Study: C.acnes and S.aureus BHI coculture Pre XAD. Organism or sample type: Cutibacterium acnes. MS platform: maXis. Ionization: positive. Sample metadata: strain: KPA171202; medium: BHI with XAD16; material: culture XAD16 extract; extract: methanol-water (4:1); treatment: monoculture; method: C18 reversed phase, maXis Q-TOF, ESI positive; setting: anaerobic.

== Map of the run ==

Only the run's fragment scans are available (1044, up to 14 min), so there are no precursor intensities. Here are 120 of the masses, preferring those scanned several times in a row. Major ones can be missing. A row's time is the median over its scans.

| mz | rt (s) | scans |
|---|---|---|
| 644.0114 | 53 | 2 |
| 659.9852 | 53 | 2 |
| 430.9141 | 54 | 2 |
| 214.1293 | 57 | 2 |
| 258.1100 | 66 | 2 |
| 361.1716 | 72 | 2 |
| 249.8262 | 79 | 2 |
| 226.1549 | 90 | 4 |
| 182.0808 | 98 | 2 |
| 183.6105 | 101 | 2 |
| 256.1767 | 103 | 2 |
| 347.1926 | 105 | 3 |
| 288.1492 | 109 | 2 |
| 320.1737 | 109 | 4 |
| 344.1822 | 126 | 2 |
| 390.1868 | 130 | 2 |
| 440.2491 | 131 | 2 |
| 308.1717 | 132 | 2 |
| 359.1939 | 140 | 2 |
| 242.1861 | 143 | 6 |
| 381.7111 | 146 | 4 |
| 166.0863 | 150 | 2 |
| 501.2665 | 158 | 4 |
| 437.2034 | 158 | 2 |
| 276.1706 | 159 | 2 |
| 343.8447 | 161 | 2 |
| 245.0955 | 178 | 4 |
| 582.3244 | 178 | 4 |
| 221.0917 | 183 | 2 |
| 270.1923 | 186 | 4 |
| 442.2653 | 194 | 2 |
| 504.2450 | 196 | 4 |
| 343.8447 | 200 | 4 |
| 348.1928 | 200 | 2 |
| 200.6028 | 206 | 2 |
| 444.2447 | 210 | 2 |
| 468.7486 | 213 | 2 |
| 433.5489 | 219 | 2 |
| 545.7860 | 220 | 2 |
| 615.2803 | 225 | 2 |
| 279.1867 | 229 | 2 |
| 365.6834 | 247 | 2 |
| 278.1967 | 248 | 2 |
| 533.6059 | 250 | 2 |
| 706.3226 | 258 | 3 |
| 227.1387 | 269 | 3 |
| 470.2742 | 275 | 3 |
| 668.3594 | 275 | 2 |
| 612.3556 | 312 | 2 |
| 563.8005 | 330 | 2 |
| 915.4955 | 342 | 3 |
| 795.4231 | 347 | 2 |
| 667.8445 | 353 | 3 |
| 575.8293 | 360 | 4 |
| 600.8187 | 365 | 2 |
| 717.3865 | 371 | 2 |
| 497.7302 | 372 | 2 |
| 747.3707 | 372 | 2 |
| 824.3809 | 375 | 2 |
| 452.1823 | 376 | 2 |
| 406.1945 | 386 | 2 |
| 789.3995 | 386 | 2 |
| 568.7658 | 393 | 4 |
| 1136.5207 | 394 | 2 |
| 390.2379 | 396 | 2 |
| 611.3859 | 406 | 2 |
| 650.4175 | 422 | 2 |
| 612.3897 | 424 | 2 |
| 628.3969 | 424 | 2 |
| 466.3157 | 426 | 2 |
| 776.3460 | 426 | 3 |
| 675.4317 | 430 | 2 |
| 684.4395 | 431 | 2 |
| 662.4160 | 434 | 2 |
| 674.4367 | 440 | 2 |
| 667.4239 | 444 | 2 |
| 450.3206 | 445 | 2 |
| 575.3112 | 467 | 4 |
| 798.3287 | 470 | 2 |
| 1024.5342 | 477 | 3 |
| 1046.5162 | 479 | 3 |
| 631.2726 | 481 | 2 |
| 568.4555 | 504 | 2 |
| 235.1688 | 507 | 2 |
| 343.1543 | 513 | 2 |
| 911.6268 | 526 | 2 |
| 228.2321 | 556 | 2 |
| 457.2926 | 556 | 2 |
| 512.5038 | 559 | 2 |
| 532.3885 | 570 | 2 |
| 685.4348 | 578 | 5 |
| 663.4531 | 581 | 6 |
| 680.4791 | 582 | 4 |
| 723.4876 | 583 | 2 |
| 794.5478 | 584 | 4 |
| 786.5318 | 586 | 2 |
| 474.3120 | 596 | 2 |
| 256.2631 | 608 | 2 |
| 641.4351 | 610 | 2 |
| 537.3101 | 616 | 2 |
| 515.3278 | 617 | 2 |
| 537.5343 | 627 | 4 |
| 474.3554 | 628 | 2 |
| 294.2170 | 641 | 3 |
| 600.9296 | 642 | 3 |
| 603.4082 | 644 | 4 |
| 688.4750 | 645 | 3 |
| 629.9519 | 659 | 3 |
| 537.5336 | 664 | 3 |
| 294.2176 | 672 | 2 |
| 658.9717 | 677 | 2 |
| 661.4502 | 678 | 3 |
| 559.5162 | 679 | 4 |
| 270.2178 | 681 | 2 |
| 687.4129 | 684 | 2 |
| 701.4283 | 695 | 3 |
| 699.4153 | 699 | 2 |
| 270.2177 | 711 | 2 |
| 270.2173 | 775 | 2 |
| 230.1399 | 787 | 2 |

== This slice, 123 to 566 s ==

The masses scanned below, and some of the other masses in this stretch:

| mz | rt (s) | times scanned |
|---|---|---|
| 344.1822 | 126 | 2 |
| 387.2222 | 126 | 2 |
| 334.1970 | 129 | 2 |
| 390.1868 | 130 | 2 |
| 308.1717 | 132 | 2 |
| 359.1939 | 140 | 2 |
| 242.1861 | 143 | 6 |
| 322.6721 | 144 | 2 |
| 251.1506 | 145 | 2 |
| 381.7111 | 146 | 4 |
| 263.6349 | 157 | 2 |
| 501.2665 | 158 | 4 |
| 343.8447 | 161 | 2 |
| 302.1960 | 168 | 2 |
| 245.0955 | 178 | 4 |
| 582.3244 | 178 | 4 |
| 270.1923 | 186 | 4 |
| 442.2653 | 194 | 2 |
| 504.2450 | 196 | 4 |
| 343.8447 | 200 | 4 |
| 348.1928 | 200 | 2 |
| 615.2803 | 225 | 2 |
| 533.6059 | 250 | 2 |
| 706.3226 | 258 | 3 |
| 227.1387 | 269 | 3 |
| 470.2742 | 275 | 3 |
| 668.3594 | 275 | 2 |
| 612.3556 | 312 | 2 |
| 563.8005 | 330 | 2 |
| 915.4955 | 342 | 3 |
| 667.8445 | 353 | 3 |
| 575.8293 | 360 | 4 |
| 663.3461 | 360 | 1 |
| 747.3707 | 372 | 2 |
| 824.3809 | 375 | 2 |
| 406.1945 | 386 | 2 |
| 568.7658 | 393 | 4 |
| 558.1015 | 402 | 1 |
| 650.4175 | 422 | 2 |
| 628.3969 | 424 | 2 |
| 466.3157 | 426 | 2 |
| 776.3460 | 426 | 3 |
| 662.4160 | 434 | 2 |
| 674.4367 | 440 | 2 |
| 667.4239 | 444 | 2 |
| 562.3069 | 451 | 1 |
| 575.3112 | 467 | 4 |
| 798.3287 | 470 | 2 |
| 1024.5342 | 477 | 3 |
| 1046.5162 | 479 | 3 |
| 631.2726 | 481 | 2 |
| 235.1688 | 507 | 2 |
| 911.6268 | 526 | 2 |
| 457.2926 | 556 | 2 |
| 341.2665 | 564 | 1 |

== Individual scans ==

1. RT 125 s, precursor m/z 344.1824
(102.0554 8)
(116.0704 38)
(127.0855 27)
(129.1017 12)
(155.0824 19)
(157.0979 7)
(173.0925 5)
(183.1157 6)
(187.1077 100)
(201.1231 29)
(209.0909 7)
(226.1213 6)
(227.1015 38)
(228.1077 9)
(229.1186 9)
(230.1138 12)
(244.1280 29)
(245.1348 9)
Tentative composition C15H26N3O6+. (p = 0.87).
Assigned peaks:
102.0554: C4H8NO2+
116.0704: C5H10NO2+
129.1017: C6H13N2O+
155.0824: C7H11N2O2+ loss of C8H15NO4
157.0979: C7H13N2O2+ loss of C8H13NO4
173.0925: C7H13N2O3+ loss of C8H13NO3
187.1077: C8H15N2O3+ loss of C7H11NO3
201.1231: C9H17N2O3+ loss of C6H9NO3
229.1186: C10H17N2O4+ loss of C5H9NO2
230.1138: C9H16N3O4+ loss of C6H10O2

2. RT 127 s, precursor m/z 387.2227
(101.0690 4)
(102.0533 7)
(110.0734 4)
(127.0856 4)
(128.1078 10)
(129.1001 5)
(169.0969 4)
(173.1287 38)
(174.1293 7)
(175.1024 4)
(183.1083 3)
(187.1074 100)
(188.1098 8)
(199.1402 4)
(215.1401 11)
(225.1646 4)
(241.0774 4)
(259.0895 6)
Tentative composition C17H31N4O6+. This scan alone may not settle the call. (p = 0.78).
Assigned peaks:
128.1078: C7H14NO+
173.1287: C8H17N2O2+
187.1074: C8H15N2O3+
Structure candidates for C17H30N4O6 [M+H]+, most likely first:
CC(C)C(NC(=O)C(N)C(C)O)C(=O)N1CCCC1C(=O)N(C)CC(=O)O: 0.10
other: 0.90

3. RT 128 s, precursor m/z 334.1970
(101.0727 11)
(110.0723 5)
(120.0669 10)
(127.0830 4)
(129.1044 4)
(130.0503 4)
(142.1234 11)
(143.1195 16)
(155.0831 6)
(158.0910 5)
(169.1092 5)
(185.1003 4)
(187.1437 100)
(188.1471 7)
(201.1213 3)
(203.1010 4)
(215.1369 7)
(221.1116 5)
Tentative composition C14H28N3O6+. This scan alone may not settle the call. (p = 0.81).
Assigned peaks:
142.1234: C8H16NO+ loss of C6H12N2O5
187.1437: C9H19N2O2+ loss of C5H9NO4
Structure candidates for C14H27N3O6 [M+H]+, most likely first:
Thr-Ile-Thr, CCC(C)C(NC(=O)C(N)C(C)O)C(=O)NC(C(=O)O)C(C)O: 0.15
Thr-Leu-Thr, CC(C)CC(NC(=O)C(N)C(C)O)C(=O)NC(C(=O)O)C(C)O: 0.06
Thr-Thr-Ile, CCC(C)C(NC(=O)C(NC(=O)C(N)C(C)O)C(C)O)C(=O)O: 0.06
other: 0.73

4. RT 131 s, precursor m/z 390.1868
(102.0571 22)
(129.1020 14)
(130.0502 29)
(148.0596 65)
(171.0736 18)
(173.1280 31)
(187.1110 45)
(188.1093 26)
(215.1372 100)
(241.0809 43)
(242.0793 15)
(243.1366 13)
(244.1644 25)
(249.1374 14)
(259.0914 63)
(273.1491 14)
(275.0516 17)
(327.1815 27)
C16H28N3O8+; most likely C16H27N3O8 as [M+H]+. No structure assigned. (p = 0.94).
Assigned peaks:
129.1020: C6H13N2O+
130.0502: C5H8NO3+
148.0596: C5H10NO4+
173.1280: C8H17N2O2+
187.1110: C13H15O+
241.0809: C10H13N2O5+ loss of C6H15NO3
242.0793: C11H14O6+•
243.1366: C14H17N3O+•
259.0914: C10H15N2O6+ loss of C6H13NO2
275.0516: C9H11N2O8+ loss of C7H17N
Structure candidates for C16H27N3O8 [M+H]+, most likely first:
Leu-Glu-Glu, CC(C)CC(N)C(=O)NC(CCC(=O)O)C(=O)NC(CCC(=O)O)C(=O)O: 0.14
Ile-Glu-Glu, CCC(C)C(N)C(=O)NC(CCC(=O)O)C(=O)NC(CCC(=O)O)C(=O)O: 0.10
other: 0.76

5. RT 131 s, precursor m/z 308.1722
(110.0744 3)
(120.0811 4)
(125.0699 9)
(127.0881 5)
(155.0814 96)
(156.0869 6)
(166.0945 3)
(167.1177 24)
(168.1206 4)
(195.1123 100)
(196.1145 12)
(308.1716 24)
By mass alone: 167.1177 C9H15N2O+, 155.0814 C7H11N2O2+.

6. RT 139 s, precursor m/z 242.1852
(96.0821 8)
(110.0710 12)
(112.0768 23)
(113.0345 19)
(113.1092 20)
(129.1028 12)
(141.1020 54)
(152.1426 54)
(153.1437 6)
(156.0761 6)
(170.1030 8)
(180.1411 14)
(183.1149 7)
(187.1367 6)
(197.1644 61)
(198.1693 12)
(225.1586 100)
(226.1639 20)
C12H24N3O2+; most likely C12H23N3O2 as [M+H]+. No structure assigned. (p = 0.83).
Assigned peaks:
110.0710: C5H8N3+ loss of C7H16O2
113.0345: C4H5N2O2+ loss of C8H19N
129.1028: C6H13N2O+ loss of C6H11NO
141.1020: C7H13N2O+ loss of C5H11NO
152.1426: C10H18N+ loss of C2H6N2O2
156.0761: C6H10N3O2+ loss of C6H14
197.1644: C11H21N2O+ loss of CH3NO
Structure candidates for C12H23N3O2 [M+H]+, most likely first:
3-(4-aminobutyl)-6-(2-methylpropyl)piperazine-2,5-dione, CC(C)CC1NC(=O)C(CCCCN)NC1=O: 0.25
3-(4-aminobutyl)-6-[(2S)-butan-2-yl]piperazine-2,5-dione, CCC(C)C1NC(=O)C(CCCCN)NC1=O (in silico): 0.06
other: 0.69

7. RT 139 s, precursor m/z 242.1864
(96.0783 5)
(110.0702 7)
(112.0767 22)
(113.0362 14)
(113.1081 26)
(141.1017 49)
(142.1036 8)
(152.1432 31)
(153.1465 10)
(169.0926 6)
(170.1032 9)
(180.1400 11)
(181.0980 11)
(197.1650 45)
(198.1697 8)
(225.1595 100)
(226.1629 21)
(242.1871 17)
Tentative composition C12H24N3O2+. This scan alone may not settle the call. (p = 0.69).
Assigned peaks:
113.1081: C6H13N2+ loss of C6H11NO2
141.1017: C7H13N2O+ loss of C5H11NO
152.1432: C10H18N+ loss of C2H6N2O2
197.1650: C11H21N2O+ loss of CH3NO
225.1595: C12H21N2O2+ loss of NH3
242.1871: C12H24N3O2+ precursor
Structure candidates for C12H23N3O2 [M+H]+, most likely first:
3-(4-aminobutyl)-6-(2-methylpropyl)piperazine-2,5-dione, CC(C)CC1NC(=O)C(CCCCN)NC1=O: 0.25
3-(4-aminobutyl)-6-[(2S)-butan-2-yl]piperazine-2,5-dione, CCC(C)C1NC(=O)C(CCCCN)NC1=O (in silico): 0.06
other: 0.69

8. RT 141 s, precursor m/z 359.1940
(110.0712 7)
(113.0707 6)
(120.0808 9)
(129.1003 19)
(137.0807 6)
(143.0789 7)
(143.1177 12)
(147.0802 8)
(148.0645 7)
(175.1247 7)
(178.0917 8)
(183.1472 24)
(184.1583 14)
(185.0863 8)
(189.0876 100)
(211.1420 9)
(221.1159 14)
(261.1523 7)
Tentative composition C18H28N2NaO4+. This scan alone may not settle the call. (p = 0.84).
Assigned peaks:
113.0707: C5H9N2O+
120.0808: C8H10N+
137.0807: C5H13O4+
143.0789: C4H12N2NaO2+
143.1177: C7H15N2O+
147.0802: C10H11O+
183.1472: C8H20N2NaO+ loss of C10H8O3
211.1420: C9H20N2NaO2+ loss of C9H8O2

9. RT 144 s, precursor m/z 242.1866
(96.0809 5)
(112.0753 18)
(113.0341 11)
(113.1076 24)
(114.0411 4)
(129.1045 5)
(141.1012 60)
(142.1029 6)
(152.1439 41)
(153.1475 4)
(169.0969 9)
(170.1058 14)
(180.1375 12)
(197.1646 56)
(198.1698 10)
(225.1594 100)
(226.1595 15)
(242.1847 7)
C12H24N3O2+; most likely C12H23N3O2 as [M+H]+. No structure assigned. (p = 0.85).
Assigned peaks:
96.0809: C6H10N+ loss of C6H14N2O2
112.0753: C6H10NO+ loss of C6H14N2O
113.0341: C4H5N2O2+ loss of C8H19N
113.1076: C6H13N2+ loss of C6H11NO2
152.1439: C10H18N+ loss of C2H6N2O2
169.0969: C8H13N2O2+ loss of C4H11N
180.1375: C11H18NO+ loss of CH6N2O
197.1646: C11H21N2O+ loss of CH3NO
225.1594: C12H21N2O2+ loss of NH3
242.1847: C12H24N3O2+ precursor
Structure candidates for C12H23N3O2 [M+H]+, most likely first:
3-(4-aminobutyl)-6-(2-methylpropyl)piperazine-2,5-dione, CC(C)CC1NC(=O)C(CCCCN)NC1=O: 0.25
3-(4-aminobutyl)-6-[(2S)-butan-2-yl]piperazine-2,5-dione, CCC(C)C1NC(=O)C(CCCCN)NC1=O (in silico): 0.06
other: 0.69

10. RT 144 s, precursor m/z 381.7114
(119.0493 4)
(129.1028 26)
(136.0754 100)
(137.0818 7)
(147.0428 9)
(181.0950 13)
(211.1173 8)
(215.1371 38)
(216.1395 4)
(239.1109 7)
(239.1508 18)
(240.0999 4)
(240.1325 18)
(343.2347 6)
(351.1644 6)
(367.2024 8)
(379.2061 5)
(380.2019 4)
By mass alone: 137.0818 C6H9N4+, 136.0754 C8H10NO+, 129.1028 C6H13N2O+.

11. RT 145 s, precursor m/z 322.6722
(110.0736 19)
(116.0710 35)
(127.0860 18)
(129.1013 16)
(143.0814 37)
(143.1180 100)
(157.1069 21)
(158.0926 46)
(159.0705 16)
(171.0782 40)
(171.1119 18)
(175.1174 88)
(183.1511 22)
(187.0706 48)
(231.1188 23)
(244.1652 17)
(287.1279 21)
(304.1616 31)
By mass alone: 116.0710 C5H10NO2+.

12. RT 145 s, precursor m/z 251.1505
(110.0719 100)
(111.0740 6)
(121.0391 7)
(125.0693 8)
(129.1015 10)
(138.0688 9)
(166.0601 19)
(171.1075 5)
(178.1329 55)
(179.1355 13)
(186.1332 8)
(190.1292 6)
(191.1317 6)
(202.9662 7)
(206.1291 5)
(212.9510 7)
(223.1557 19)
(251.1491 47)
Composition C12H19N4O2+; not identified further. (p = 0.94). Likely class: Carboxylic acids and derivatives. This scan alone may not settle the call.
Assigned peaks:
110.0719: C5H8N3+ loss of C7H11NO2
121.0391: C6H5N2O+ loss of C6H14N2O
129.1015: C6H13N2O+ loss of C6H6N2O
166.0601: C7H8N3O2+ loss of C5H11N
178.1329: C10H16N3+ loss of C2H3NO2
206.1291: C11H16N3O+ loss of CH3NO
223.1557: C11H19N4O+ loss of CO
251.1491: C12H19N4O2+ precursor

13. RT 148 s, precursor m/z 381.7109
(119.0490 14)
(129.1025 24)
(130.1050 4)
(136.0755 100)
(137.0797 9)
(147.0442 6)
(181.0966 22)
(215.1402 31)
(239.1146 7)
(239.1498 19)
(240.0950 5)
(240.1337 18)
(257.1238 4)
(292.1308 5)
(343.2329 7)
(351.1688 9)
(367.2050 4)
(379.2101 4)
By mass alone: 136.0755 C8H10NO+, 129.1025 C6H13N2O+.

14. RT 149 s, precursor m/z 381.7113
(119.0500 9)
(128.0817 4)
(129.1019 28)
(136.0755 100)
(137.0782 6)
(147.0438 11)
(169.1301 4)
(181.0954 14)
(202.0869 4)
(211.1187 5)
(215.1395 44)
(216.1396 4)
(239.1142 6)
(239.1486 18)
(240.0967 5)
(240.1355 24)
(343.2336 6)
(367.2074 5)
By mass alone: 136.0755 C8H10NO+, 129.1019 C6H13N2O+.

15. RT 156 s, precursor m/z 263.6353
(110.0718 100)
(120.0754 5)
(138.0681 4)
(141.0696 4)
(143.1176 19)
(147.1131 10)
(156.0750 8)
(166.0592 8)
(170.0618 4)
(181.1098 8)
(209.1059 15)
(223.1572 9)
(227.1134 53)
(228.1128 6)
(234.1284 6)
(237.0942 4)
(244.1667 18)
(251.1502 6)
Unknown.

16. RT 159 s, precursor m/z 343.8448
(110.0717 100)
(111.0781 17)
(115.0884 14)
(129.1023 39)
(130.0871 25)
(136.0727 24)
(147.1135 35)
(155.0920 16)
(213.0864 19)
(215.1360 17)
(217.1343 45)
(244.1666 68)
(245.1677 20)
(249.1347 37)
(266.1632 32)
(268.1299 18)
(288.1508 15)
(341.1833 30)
By mass alone: 129.1023 C6H13N2O+.

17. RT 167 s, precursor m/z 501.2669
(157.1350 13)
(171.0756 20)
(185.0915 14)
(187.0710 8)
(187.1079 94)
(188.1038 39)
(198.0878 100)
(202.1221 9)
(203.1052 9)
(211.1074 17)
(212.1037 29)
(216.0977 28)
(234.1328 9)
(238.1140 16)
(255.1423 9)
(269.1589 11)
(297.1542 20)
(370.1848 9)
Tentative composition C21H37N6O8+. (p = 0.55).
Assigned peaks:
171.0756: C7H11N2O3+
185.0915: C8H13N2O3+
187.0710: C7H11N2O4+
187.1079: C8H15N2O3+
188.1038: C7H14N3O3+
198.0878: C8H12N3O3+
202.1221: C13H16NO+
211.1074: C10H15N2O3+
212.1037: C9H14N3O3+
216.0977: C8H14N3O4+
234.1328: C10H20NO5+
238.1140: C6H16N5O5+
269.1589: C11H25O7+
297.1542: C12H25O8+

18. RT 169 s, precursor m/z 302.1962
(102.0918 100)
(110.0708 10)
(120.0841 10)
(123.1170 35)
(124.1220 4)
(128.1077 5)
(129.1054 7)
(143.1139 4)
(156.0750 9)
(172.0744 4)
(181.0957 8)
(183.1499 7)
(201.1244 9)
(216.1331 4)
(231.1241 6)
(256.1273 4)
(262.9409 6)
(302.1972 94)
Tentative composition C15H28NO5+. This scan alone may not settle the call. (p = 0.89).
Assigned peaks:
102.0918: C5H12NO+
123.1170: C9H15+ loss of C6H13NO5
128.1077: C7H14NO+ loss of C8H14O4
302.1972: C15H28NO5+ precursor
Structure candidates for C15H27NO5 [M+H]+, most likely first:
CC1(C)CC(OC(=O)CCC(=O)O)CC(C)(C)N1CCO: 0.11
CCON1C(C)(C)CC(OC(=O)CCC(=O)O)CC1(C)C: 0.11
other: 0.78

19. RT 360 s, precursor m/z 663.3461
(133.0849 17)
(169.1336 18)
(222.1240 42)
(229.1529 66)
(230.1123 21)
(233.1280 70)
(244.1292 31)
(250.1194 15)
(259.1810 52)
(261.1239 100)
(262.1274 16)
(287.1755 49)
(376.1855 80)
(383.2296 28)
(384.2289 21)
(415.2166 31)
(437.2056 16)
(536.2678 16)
By mass alone: 169.1336 C9H17N2O+.

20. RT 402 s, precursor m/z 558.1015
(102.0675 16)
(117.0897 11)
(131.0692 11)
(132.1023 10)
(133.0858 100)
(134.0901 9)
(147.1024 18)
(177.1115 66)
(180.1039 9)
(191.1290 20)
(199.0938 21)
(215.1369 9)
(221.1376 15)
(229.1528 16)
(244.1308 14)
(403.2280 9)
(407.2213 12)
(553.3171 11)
By mass alone: 133.0858 C6H13O3+, 132.1023 C6H14NO2+.

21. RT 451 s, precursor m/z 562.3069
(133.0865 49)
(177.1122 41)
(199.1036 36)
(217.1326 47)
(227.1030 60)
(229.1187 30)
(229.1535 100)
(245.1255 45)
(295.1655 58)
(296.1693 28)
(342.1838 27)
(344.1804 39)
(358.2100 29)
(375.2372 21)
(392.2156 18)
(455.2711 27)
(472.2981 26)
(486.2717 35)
By mass alone: 133.0865 C6H13O3+.

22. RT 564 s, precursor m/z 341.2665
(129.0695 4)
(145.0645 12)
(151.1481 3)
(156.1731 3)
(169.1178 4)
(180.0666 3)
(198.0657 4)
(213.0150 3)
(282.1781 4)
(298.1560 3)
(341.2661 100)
By mass alone: 129.0695 C10H9+.

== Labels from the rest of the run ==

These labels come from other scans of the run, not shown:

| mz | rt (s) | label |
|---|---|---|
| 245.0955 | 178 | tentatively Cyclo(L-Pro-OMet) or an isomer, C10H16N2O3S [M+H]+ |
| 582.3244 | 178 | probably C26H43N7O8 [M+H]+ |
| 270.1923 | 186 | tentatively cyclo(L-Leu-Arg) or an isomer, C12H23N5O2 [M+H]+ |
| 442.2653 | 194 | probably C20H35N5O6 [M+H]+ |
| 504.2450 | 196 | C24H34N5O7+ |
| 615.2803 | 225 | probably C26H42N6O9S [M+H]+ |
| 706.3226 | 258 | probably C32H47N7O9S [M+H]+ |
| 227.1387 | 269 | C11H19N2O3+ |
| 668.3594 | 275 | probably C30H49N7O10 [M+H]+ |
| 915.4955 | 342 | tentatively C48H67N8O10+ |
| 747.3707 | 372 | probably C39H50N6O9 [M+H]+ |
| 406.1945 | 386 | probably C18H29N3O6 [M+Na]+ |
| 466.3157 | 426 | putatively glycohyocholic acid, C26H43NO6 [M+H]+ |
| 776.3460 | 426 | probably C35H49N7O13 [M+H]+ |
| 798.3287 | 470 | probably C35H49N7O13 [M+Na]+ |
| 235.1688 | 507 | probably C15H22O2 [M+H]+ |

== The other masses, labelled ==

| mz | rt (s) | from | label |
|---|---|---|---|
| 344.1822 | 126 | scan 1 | tentatively C15H26N3O6+ |
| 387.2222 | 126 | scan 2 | tentatively C17H31N4O6+ |
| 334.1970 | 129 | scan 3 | tentatively C14H28N3O6+ |
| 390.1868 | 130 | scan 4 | probably C16H27N3O8 [M+H]+ |
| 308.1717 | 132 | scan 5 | not assigned |
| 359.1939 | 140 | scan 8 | tentatively C18H28N2NaO4+ |
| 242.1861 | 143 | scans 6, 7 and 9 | probably C12H23N3O2 [M+H]+ |
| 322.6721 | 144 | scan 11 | not assigned |
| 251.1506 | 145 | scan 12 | probably C12H19N4O2+ |
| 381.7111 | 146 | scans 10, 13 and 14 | not assigned |
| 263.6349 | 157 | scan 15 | not assigned |
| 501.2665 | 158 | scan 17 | tentatively C21H37N6O8+ |
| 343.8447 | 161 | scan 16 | not assigned |
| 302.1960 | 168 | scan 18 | tentatively C15H28NO5+ |
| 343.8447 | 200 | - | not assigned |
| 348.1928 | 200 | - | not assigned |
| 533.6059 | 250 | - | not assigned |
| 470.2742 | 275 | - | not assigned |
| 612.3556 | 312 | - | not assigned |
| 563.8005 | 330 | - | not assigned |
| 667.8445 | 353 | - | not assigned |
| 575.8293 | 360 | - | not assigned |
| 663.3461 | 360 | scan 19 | not assigned |
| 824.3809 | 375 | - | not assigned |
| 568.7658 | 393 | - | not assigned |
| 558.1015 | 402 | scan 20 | not assigned |
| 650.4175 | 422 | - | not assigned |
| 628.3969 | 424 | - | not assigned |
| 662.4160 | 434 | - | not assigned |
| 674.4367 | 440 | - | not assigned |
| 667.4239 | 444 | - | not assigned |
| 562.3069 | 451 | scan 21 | not assigned |
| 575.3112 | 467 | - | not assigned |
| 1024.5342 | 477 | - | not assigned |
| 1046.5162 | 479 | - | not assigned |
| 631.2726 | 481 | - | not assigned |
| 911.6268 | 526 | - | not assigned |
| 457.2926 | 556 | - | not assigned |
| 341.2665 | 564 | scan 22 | not assigned |